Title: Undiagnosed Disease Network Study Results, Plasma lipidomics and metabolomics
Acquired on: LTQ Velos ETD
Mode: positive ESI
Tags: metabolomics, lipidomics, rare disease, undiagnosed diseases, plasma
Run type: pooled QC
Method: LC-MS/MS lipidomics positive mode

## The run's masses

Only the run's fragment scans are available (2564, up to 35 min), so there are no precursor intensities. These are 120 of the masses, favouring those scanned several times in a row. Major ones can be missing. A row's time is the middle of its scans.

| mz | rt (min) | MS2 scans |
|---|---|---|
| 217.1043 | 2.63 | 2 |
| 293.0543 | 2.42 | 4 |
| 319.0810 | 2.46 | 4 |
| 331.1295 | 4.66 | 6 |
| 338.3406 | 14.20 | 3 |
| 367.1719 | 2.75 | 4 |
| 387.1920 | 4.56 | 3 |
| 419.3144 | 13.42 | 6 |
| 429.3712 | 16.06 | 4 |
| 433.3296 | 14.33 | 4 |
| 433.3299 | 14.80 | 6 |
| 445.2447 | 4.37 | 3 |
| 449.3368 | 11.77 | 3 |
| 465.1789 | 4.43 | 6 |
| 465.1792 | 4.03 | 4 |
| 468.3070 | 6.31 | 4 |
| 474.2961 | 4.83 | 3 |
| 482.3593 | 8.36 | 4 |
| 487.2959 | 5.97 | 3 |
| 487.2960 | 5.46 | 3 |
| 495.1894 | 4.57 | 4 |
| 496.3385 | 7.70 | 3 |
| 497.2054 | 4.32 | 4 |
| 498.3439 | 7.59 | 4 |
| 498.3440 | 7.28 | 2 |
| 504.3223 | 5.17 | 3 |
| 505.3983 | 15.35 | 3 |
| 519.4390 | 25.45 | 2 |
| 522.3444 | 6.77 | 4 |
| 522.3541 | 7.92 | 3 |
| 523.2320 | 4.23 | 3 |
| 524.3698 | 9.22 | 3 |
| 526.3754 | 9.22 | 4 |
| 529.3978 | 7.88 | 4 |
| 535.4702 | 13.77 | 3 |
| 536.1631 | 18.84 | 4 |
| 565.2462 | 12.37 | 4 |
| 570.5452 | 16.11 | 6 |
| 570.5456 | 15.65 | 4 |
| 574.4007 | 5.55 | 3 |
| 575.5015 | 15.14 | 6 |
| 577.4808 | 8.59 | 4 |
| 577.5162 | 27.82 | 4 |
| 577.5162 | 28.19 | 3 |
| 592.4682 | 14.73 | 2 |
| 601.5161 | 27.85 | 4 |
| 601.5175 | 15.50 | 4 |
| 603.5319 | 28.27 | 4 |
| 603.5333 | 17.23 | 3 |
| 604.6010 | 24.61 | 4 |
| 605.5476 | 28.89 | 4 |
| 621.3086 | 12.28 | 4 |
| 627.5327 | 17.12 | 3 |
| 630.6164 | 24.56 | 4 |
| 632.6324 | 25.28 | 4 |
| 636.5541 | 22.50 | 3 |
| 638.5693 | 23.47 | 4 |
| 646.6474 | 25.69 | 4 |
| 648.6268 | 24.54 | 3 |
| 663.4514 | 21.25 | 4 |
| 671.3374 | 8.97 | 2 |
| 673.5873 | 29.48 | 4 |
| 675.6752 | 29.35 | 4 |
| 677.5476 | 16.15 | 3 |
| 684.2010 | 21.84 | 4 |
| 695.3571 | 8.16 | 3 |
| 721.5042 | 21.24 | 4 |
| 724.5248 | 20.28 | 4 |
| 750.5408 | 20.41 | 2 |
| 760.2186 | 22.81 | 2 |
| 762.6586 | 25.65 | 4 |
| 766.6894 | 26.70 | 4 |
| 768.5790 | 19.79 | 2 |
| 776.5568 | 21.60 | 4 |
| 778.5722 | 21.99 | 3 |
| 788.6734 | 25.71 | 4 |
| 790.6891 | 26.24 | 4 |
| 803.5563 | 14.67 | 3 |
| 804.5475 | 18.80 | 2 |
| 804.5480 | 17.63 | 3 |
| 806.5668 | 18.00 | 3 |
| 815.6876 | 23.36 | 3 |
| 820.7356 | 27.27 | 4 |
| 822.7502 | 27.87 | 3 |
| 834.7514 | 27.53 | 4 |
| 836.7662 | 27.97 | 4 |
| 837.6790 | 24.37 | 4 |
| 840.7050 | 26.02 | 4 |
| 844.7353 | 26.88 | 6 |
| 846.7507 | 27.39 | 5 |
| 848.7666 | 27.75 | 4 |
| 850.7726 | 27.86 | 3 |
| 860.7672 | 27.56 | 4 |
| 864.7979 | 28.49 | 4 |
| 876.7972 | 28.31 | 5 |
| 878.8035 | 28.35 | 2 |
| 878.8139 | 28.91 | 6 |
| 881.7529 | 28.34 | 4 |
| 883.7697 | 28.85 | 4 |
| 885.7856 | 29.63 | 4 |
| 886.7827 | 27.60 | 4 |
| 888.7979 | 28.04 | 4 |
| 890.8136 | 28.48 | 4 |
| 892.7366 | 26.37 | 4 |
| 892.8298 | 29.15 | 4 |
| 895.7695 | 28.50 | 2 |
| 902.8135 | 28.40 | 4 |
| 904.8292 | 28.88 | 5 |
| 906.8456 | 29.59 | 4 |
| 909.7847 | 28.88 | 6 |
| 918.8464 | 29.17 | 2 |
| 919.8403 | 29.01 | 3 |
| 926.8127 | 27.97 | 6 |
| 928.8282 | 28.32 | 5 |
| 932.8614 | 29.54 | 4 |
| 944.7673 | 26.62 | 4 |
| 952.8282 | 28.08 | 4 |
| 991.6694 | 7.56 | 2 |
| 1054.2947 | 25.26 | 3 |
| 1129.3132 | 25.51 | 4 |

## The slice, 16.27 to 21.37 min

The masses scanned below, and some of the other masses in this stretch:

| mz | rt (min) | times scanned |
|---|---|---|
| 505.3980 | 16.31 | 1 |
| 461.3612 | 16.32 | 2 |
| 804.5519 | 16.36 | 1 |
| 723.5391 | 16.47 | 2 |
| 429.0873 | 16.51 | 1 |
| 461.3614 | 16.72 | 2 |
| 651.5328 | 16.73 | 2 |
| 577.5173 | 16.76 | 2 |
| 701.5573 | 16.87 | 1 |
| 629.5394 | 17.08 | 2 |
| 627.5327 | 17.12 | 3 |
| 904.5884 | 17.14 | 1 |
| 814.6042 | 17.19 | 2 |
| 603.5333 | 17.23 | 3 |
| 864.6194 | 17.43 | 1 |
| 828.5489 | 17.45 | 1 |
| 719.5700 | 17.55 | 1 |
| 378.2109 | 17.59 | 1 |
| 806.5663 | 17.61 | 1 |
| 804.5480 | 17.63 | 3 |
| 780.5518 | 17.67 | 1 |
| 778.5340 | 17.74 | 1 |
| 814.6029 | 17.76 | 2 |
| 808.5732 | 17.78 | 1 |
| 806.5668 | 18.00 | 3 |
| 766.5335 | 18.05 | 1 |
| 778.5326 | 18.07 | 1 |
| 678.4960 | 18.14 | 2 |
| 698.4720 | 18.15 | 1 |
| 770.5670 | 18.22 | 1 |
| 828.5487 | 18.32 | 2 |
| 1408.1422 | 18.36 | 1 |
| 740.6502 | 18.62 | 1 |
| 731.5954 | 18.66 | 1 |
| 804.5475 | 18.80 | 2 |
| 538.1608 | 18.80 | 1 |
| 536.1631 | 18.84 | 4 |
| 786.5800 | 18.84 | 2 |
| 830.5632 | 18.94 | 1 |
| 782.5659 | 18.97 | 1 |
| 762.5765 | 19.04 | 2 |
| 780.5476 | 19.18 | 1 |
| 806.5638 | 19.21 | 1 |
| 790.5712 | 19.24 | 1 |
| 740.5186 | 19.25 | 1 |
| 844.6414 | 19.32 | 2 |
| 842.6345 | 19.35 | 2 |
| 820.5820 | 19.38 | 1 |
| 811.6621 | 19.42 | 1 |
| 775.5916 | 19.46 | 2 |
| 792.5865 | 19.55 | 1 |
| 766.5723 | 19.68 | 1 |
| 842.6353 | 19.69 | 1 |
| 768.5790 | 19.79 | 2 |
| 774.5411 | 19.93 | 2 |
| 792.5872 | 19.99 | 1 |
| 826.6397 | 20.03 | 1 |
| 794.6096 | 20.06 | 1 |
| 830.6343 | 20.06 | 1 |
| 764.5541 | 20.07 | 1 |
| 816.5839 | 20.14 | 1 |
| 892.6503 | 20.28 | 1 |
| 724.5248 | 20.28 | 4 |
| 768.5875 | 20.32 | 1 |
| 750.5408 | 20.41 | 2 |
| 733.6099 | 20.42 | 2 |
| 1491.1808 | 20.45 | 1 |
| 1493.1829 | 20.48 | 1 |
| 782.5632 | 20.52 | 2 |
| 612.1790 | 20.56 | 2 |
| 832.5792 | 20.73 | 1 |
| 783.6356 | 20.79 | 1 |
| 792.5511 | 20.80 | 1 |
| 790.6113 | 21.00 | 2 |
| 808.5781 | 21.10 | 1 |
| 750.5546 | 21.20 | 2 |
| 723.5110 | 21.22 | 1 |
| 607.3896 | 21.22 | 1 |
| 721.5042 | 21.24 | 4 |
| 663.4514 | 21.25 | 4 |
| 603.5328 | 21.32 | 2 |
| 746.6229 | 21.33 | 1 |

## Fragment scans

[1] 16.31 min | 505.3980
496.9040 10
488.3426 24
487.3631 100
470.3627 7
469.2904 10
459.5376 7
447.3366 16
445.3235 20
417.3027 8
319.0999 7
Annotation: Ion formula probably C30H53N2O4+. Estimated probability 0.53.
Peak assignments:
- 487.3631 C30H49NO4+•
- 470.3627 C30H48NO3+

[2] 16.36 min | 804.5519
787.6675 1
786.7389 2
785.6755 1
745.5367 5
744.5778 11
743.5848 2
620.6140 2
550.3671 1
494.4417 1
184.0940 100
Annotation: Ion formula probably C46H79NO8P+. This scan alone may not settle the call.

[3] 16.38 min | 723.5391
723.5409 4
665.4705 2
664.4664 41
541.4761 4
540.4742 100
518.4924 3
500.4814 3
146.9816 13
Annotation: [M+Na]+ of SM 34:2;O2, C39H77N2O6P. Estimated probability 0.97.
Peak assignments:
- 723.5409 C39H77N2NaO6P+ (precursor)
- 664.4664 C36H68NNaO6P+
- 146.9816 C2H5NaO4P+

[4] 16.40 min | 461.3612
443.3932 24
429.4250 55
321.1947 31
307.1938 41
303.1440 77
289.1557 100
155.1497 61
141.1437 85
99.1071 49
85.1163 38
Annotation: Ion formula probably C29H49O4+. This scan alone may not settle the call. Some main peaks are unassigned, so the spectrum may be mixed.

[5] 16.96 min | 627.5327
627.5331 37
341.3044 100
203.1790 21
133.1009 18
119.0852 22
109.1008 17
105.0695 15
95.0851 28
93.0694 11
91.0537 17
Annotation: Composition C41H71O4+; not identified further. Estimated probability 0.96. Class: Glycerolipids.
Peak assignments:
- 627.5331 C41H71O4+ (precursor)
- 341.3044 C21H41O3+
- 203.1790 C15H23+
- 133.1009 C10H13+
- 119.0852 C9H11+
- 109.1008 C8H13+
- 105.0695 C8H9+
- 95.0851 C7H11+
- 93.0694 C7H9+
- 91.0537 C7H7+

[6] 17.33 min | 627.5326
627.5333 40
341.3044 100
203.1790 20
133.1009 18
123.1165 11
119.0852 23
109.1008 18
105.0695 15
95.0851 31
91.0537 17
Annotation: Composition C41H71O4+; not identified further. Estimated probability 0.96.
Peak assignments:
- 627.5333 C41H71O4+ (precursor)
- 341.3044 C21H41O3+
- 203.1790 C15H23+
- 133.1009 C10H13+
- 123.1165 C9H15+
- 119.0852 C9H11+
- 109.1008 C8H13+
- 105.0695 C8H9+
- 95.0851 C7H11+
- 91.0537 C7H7+

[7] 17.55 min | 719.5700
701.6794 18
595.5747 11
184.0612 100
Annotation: A weak lead: SM 34:1;O3, C39H79N2O7P, [M+H]+. This scan alone may not settle the call. Estimated probability 0.64.
Peak assignments:
- 595.5747 C37H75N2O3+

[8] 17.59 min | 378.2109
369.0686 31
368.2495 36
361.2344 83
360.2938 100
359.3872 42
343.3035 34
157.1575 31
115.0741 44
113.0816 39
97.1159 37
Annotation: Ion formula probably C17H32NO8+. This scan alone may not settle the call.

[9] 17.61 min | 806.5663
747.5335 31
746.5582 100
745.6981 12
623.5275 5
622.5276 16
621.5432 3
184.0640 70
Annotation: Ion formula probably C46H81NO8P+. This scan alone may not settle the call. Estimated probability 0.87.
Peak assignments:
- 746.5582 C45H79O6P+•

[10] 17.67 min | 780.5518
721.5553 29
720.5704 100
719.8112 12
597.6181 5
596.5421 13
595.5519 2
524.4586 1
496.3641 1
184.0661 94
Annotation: Composition C44H79NO8P+; not identified further.

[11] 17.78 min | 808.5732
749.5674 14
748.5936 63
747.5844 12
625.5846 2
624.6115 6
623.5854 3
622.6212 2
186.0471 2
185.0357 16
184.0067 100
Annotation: Ion formula probably C46H81NO8P+. The selected precursor is its M+2 isotope peak. Estimated probability 0.53.

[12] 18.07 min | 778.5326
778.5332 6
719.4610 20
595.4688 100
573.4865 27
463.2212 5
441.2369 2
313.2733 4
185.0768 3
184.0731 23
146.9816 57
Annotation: Ion formula probably C42H78NNaO8P+. Estimated probability 0.51. Class: Glycerophospholipids.
Peak assignments:
- 778.5332 C42H78NNaO8P+ (precursor)
- 719.4610 C39H69NaO8P+
- 573.4865 C37H65O4+
- 463.2212 C23H37NaO6P+
- 313.2733 C19H37O3+
- 146.9816 C2H5NaO4P+

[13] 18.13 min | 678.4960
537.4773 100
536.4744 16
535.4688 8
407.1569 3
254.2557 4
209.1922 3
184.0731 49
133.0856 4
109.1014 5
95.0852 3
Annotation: Ion formula probably C36H71NO8P+. The selected precursor is its M+2 isotope peak. Estimated probability 0.66.

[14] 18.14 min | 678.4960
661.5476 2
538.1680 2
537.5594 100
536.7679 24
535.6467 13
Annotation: Reads as inorganic or metal-containing ion. This scan alone may not settle the call. Estimated probability 0.78.

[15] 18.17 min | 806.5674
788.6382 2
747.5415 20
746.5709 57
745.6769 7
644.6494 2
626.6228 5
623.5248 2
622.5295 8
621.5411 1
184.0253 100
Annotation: Ion formula probably C46H81NO8P+.

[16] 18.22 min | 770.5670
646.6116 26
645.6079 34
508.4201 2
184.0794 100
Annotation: Ion formula probably C43H81NO8P+. Some main peaks are unassigned, so the spectrum may be mixed.

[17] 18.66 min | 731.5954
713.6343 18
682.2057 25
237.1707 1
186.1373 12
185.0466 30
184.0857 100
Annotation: A weak lead: SM 36:2;O2, C41H81N2O6P, [M+H]+. The selected precursor is its M+2 isotope peak. Estimated probability 0.52.

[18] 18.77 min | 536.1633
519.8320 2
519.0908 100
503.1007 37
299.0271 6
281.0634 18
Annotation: Reads as siloxane background ion. This scan alone may not settle the call. Estimated probability 0.93.

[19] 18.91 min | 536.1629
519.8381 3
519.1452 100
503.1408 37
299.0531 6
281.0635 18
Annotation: Reads as siloxane background ion. This scan alone may not settle the call. Estimated probability 0.93.

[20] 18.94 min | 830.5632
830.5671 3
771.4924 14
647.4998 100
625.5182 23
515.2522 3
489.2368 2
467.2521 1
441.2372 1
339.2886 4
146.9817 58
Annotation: Likely formula C46H82NO8P ([M+Na]+, ion C46H82NNaO8P+). Estimated probability 0.78. Class: Glycerophospholipids.
Peak assignments:
- 830.5671 C46H82NNaO8P+ (precursor)
- 771.4924 C43H73NaO8P+
- 625.5182 C41H69O4+
- 146.9817 C2H5NaO4P+

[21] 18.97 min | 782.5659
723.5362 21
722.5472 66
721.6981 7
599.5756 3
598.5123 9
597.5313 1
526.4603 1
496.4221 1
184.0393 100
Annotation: Probably PC 36:4, C44H80NO8P, as [M+H]+. Estimated probability 0.76.
Peak assignments:
- 722.5472 C42H77NO6P+
- 184.0393 C11H6NO2+

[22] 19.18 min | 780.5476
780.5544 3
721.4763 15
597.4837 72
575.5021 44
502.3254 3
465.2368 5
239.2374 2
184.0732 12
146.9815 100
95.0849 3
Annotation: Likely formula C42H80NO8P ([M+Na]+, ion C42H80NNaO8P+). Estimated probability 0.83. Class: Glycerophospholipids.
Peak assignments:
- 780.5544 C42H80NNaO8P+ (precursor)
- 721.4763 C39H71NaO8P+
- 575.5021 C37H67O4+
- 465.2368 C23H39NaO6P+
- 146.9815 C2H5NaO4P+

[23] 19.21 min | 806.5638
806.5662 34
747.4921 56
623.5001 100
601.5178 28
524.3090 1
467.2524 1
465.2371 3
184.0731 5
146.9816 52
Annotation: Probably PC 36:3, C44H82NO8P, as [M+Na]+. Estimated probability 0.83.
Peak assignments:
- 806.5662 C44H82NNaO8P+ (precursor)
- 747.4921 C41H73NaO8P+
- 601.5178 C39H69O4+
- 146.9816 C2H5NaO4P+

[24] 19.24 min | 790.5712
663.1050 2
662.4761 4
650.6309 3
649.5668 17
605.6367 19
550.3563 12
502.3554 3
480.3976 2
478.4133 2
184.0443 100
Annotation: Ion formula probably C46H81NO7P+. This scan alone may not settle the call.

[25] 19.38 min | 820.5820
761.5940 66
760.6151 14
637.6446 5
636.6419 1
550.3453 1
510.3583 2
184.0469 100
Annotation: Ion formula probably C47H83NO8P+. This scan alone may not settle the call.

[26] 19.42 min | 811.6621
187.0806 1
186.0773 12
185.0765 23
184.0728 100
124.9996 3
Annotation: Level 3: SM 42:3;O2 | C47H91N2O6P | [M+H]+.
Peak assignments:
- 184.0728 C5H15NO4P+

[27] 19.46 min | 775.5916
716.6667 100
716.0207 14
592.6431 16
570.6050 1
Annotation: Ion formula probably C42H84N2O8P+. This scan alone may not settle the call. Some main peaks are unassigned, so the spectrum may be mixed.

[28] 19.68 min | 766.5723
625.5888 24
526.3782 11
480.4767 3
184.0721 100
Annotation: Composition C44H81NO7P+; not identified further. Estimated probability 0.95. Class: Glycerophospholipids.
Peak assignments:
- 625.5888 C43H77O2+
- 526.3782 C30H55O5P+•
- 184.0721 C5H15NO4P+

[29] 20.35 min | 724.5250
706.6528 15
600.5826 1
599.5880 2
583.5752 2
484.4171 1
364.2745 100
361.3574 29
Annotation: Ion formula probably C41H75NO7P+. This scan alone may not settle the call. Estimated probability 0.81.

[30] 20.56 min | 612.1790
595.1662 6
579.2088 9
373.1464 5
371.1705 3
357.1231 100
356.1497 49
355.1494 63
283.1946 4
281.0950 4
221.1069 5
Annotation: Reads as siloxane background ion. This scan alone may not settle the call. Estimated probability 0.83.

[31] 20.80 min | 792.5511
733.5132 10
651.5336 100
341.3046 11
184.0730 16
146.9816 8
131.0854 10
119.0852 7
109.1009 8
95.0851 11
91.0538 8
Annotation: Composition C45H79NO8P+; not identified further. Estimated probability 0.99. Class: Glycerophospholipids.
Peak assignments:
- 733.5132 C43H74O7P+
- 651.5336 C43H71O4+
- 341.3046 C21H41O3+
- 184.0730 C5H15NO4P+
- 131.0854 C10H11+
- 119.0852 C9H11+
- 109.1009 C8H13+
- 95.0851 C7H11+
- 91.0538 C7H7+

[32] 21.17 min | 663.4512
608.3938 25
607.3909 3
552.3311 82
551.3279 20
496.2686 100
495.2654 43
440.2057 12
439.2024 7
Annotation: [M+H]+ of C42H63O4P, probably Tris(2,4-di-tert-butylphenyl)phosphate, CC(C)(C)c1ccc(OP(=O)(Oc2ccc(C(C)(C)C)cc2C(C)(C)C)Oc2ccc(C(C)(C)C)cc2C(C)(C)C)c(C(C)(C)C)c1.

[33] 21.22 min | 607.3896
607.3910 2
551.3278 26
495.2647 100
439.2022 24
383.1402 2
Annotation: Likely formula C38H55O4P ([M+H]+, ion C38H56O4P+). Estimated probability 0.88.
Peak assignments:
- 607.3910 C38H56O4P+ (precursor)
- 551.3278 C34H48O4P+
- 495.2647 C30H40O4P+
- 439.2022 C26H32O4P+
Possible structures for C38H55O4P [M+H]+ (probability):
- CC(C)(C)c1ccc(OP(=O)(Oc2ccc(C(C)(C)C)cc2C(C)(C)C)Oc2ccc(C(C)(C)C)cc2C(C)(C)C)cc1 (in silico): 16%
- (2-tert-butylphenyl) bis(2,4-ditert-butylphenyl) phosphate, CC(C)(C)c1ccc(OP(=O)(Oc2ccccc2C(C)(C)C)Oc2ccc(C(C)(C)C)cc2C(C)(C)C)c(C(C)(C)C)c1: 4%
- none of these: 80%

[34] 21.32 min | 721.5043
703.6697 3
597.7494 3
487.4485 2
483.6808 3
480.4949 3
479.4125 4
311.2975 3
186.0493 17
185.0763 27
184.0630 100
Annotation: Ion formula probably C38H73O12+. This scan alone may not settle the call. Some main peaks are unassigned, so the spectrum may be mixed.

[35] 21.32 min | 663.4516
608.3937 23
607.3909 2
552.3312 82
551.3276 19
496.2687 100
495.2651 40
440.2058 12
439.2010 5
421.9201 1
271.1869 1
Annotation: [M+H]+ of C42H63O4P, probably Tris(2,4-di-tert-butylphenyl)phosphate, CC(C)(C)c1ccc(OP(=O)(Oc2ccc(C(C)(C)C)cc2C(C)(C)C)Oc2ccc(C(C)(C)C)cc2C(C)(C)C)c(C(C)(C)C)c1.

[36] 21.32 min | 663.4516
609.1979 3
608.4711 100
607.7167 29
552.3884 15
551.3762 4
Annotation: Composition C42H64O4P+; not identified further. This scan alone may not settle the call. Some main peaks are unassigned, so the spectrum may be mixed.

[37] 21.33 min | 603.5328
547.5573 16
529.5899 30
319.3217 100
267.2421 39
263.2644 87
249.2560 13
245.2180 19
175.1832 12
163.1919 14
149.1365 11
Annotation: Composition C39H71O4+; not identified further. This scan alone may not settle the call.

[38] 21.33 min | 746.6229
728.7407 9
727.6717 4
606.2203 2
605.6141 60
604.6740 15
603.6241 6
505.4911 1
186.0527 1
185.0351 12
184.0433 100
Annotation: Ion formula probably C42H86N2O6P+. The selected precursor is its M+1 isotope peak. Estimated probability 0.60.

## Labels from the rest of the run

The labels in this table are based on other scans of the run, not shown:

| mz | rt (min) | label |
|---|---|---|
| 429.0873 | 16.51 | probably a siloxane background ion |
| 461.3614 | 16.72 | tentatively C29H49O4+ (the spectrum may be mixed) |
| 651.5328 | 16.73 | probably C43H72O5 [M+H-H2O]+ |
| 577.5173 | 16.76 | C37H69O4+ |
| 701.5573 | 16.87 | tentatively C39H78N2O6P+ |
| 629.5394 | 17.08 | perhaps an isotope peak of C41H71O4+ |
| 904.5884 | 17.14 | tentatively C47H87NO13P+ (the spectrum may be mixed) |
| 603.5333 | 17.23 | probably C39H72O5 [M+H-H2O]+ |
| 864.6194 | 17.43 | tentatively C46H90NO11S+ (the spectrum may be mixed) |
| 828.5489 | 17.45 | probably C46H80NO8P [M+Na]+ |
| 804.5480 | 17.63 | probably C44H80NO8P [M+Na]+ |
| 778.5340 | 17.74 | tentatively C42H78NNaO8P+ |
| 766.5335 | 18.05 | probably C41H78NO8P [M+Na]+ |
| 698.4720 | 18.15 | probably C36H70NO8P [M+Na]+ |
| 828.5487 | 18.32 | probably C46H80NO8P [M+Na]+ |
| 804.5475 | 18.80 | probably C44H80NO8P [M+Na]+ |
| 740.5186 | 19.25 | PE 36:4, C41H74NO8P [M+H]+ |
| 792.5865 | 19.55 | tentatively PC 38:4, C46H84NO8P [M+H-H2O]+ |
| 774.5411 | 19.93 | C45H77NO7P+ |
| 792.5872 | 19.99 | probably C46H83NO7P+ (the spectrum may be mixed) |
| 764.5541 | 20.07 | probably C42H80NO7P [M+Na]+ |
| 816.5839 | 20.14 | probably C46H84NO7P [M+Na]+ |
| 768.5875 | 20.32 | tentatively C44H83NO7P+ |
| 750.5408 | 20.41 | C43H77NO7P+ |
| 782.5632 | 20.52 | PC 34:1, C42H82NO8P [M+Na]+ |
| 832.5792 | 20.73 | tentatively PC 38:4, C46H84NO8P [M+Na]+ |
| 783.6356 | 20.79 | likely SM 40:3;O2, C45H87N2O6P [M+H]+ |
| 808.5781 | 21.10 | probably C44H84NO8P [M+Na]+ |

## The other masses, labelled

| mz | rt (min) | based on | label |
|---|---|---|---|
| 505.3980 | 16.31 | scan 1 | tentatively C30H53N2O4+ |
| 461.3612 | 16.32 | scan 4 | tentatively C29H49O4+ (the spectrum may be mixed) |
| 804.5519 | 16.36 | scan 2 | tentatively C46H79NO8P+ |
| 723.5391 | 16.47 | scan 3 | SM 34:2;O2, C39H77N2O6P [M+Na]+ |
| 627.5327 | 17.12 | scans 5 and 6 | C41H71O4+ |
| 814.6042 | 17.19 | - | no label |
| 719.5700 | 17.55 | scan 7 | tentatively SM 34:1;O3, C39H79N2O7P [M+H]+ |
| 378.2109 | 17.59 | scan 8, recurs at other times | tentatively C17H32NO8+ (perhaps background, or a peak's tail) |
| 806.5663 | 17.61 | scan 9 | tentatively C46H81NO8P+ |
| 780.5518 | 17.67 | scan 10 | probably C44H79NO8P+ |
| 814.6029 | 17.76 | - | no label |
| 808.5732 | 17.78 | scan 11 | perhaps an isotope peak of C46H81NO8P+ |
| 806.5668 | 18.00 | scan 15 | tentatively C46H81NO8P+ |
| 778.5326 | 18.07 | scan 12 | tentatively C42H78NNaO8P+ |
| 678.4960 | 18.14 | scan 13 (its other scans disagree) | perhaps an isotope peak of C36H71NO8P+ |
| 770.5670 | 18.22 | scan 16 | tentatively C43H81NO8P+ (the spectrum may be mixed) |
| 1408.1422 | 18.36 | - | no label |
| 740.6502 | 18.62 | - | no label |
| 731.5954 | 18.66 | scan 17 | perhaps an isotope peak of C41H82N2O6P+ |
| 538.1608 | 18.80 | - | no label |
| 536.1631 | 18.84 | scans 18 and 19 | probably a siloxane background ion |
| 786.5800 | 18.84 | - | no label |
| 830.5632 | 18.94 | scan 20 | probably C46H82NO8P [M+Na]+ |
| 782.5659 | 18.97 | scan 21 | likely PC 36:4, C44H80NO8P [M+H]+ |
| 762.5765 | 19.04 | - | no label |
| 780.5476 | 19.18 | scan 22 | probably C42H80NO8P [M+Na]+ |
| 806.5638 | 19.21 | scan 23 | likely PC 36:3, C44H82NO8P [M+Na]+ |
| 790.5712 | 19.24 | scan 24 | tentatively C46H81NO7P+ |
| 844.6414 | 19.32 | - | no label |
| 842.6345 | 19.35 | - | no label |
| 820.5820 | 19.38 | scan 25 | tentatively C47H83NO8P+ |
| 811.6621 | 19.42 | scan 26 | SM 42:3;O2, C47H91N2O6P [M+H]+ |
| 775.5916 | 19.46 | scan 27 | tentatively C42H84N2O8P+ (the spectrum may be mixed) |
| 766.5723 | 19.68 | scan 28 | C44H81NO7P+ |
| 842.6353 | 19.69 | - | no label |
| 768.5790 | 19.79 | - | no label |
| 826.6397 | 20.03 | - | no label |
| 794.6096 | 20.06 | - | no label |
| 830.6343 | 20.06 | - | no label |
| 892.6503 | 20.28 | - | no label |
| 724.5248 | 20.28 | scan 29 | tentatively C41H75NO7P+ |
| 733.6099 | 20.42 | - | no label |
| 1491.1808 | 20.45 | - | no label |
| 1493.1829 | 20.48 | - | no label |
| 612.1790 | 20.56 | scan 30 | probably a siloxane background ion |
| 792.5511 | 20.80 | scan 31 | C45H79NO8P+ |
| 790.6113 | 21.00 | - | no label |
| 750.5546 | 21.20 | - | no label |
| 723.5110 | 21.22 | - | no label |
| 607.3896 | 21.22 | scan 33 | probably C38H55O4P [M+H]+ |
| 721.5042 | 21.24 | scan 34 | tentatively C38H73O12+ (the spectrum may be mixed) |
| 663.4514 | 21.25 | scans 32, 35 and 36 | likely Tris(2,4-di-tert-butylphenyl)phosphate, C42H63O4P [M+H]+, usually a lab contaminant |
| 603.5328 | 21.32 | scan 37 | probably C39H71O4+ |
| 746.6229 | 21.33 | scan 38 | perhaps an isotope peak of C42H86N2O6P+ |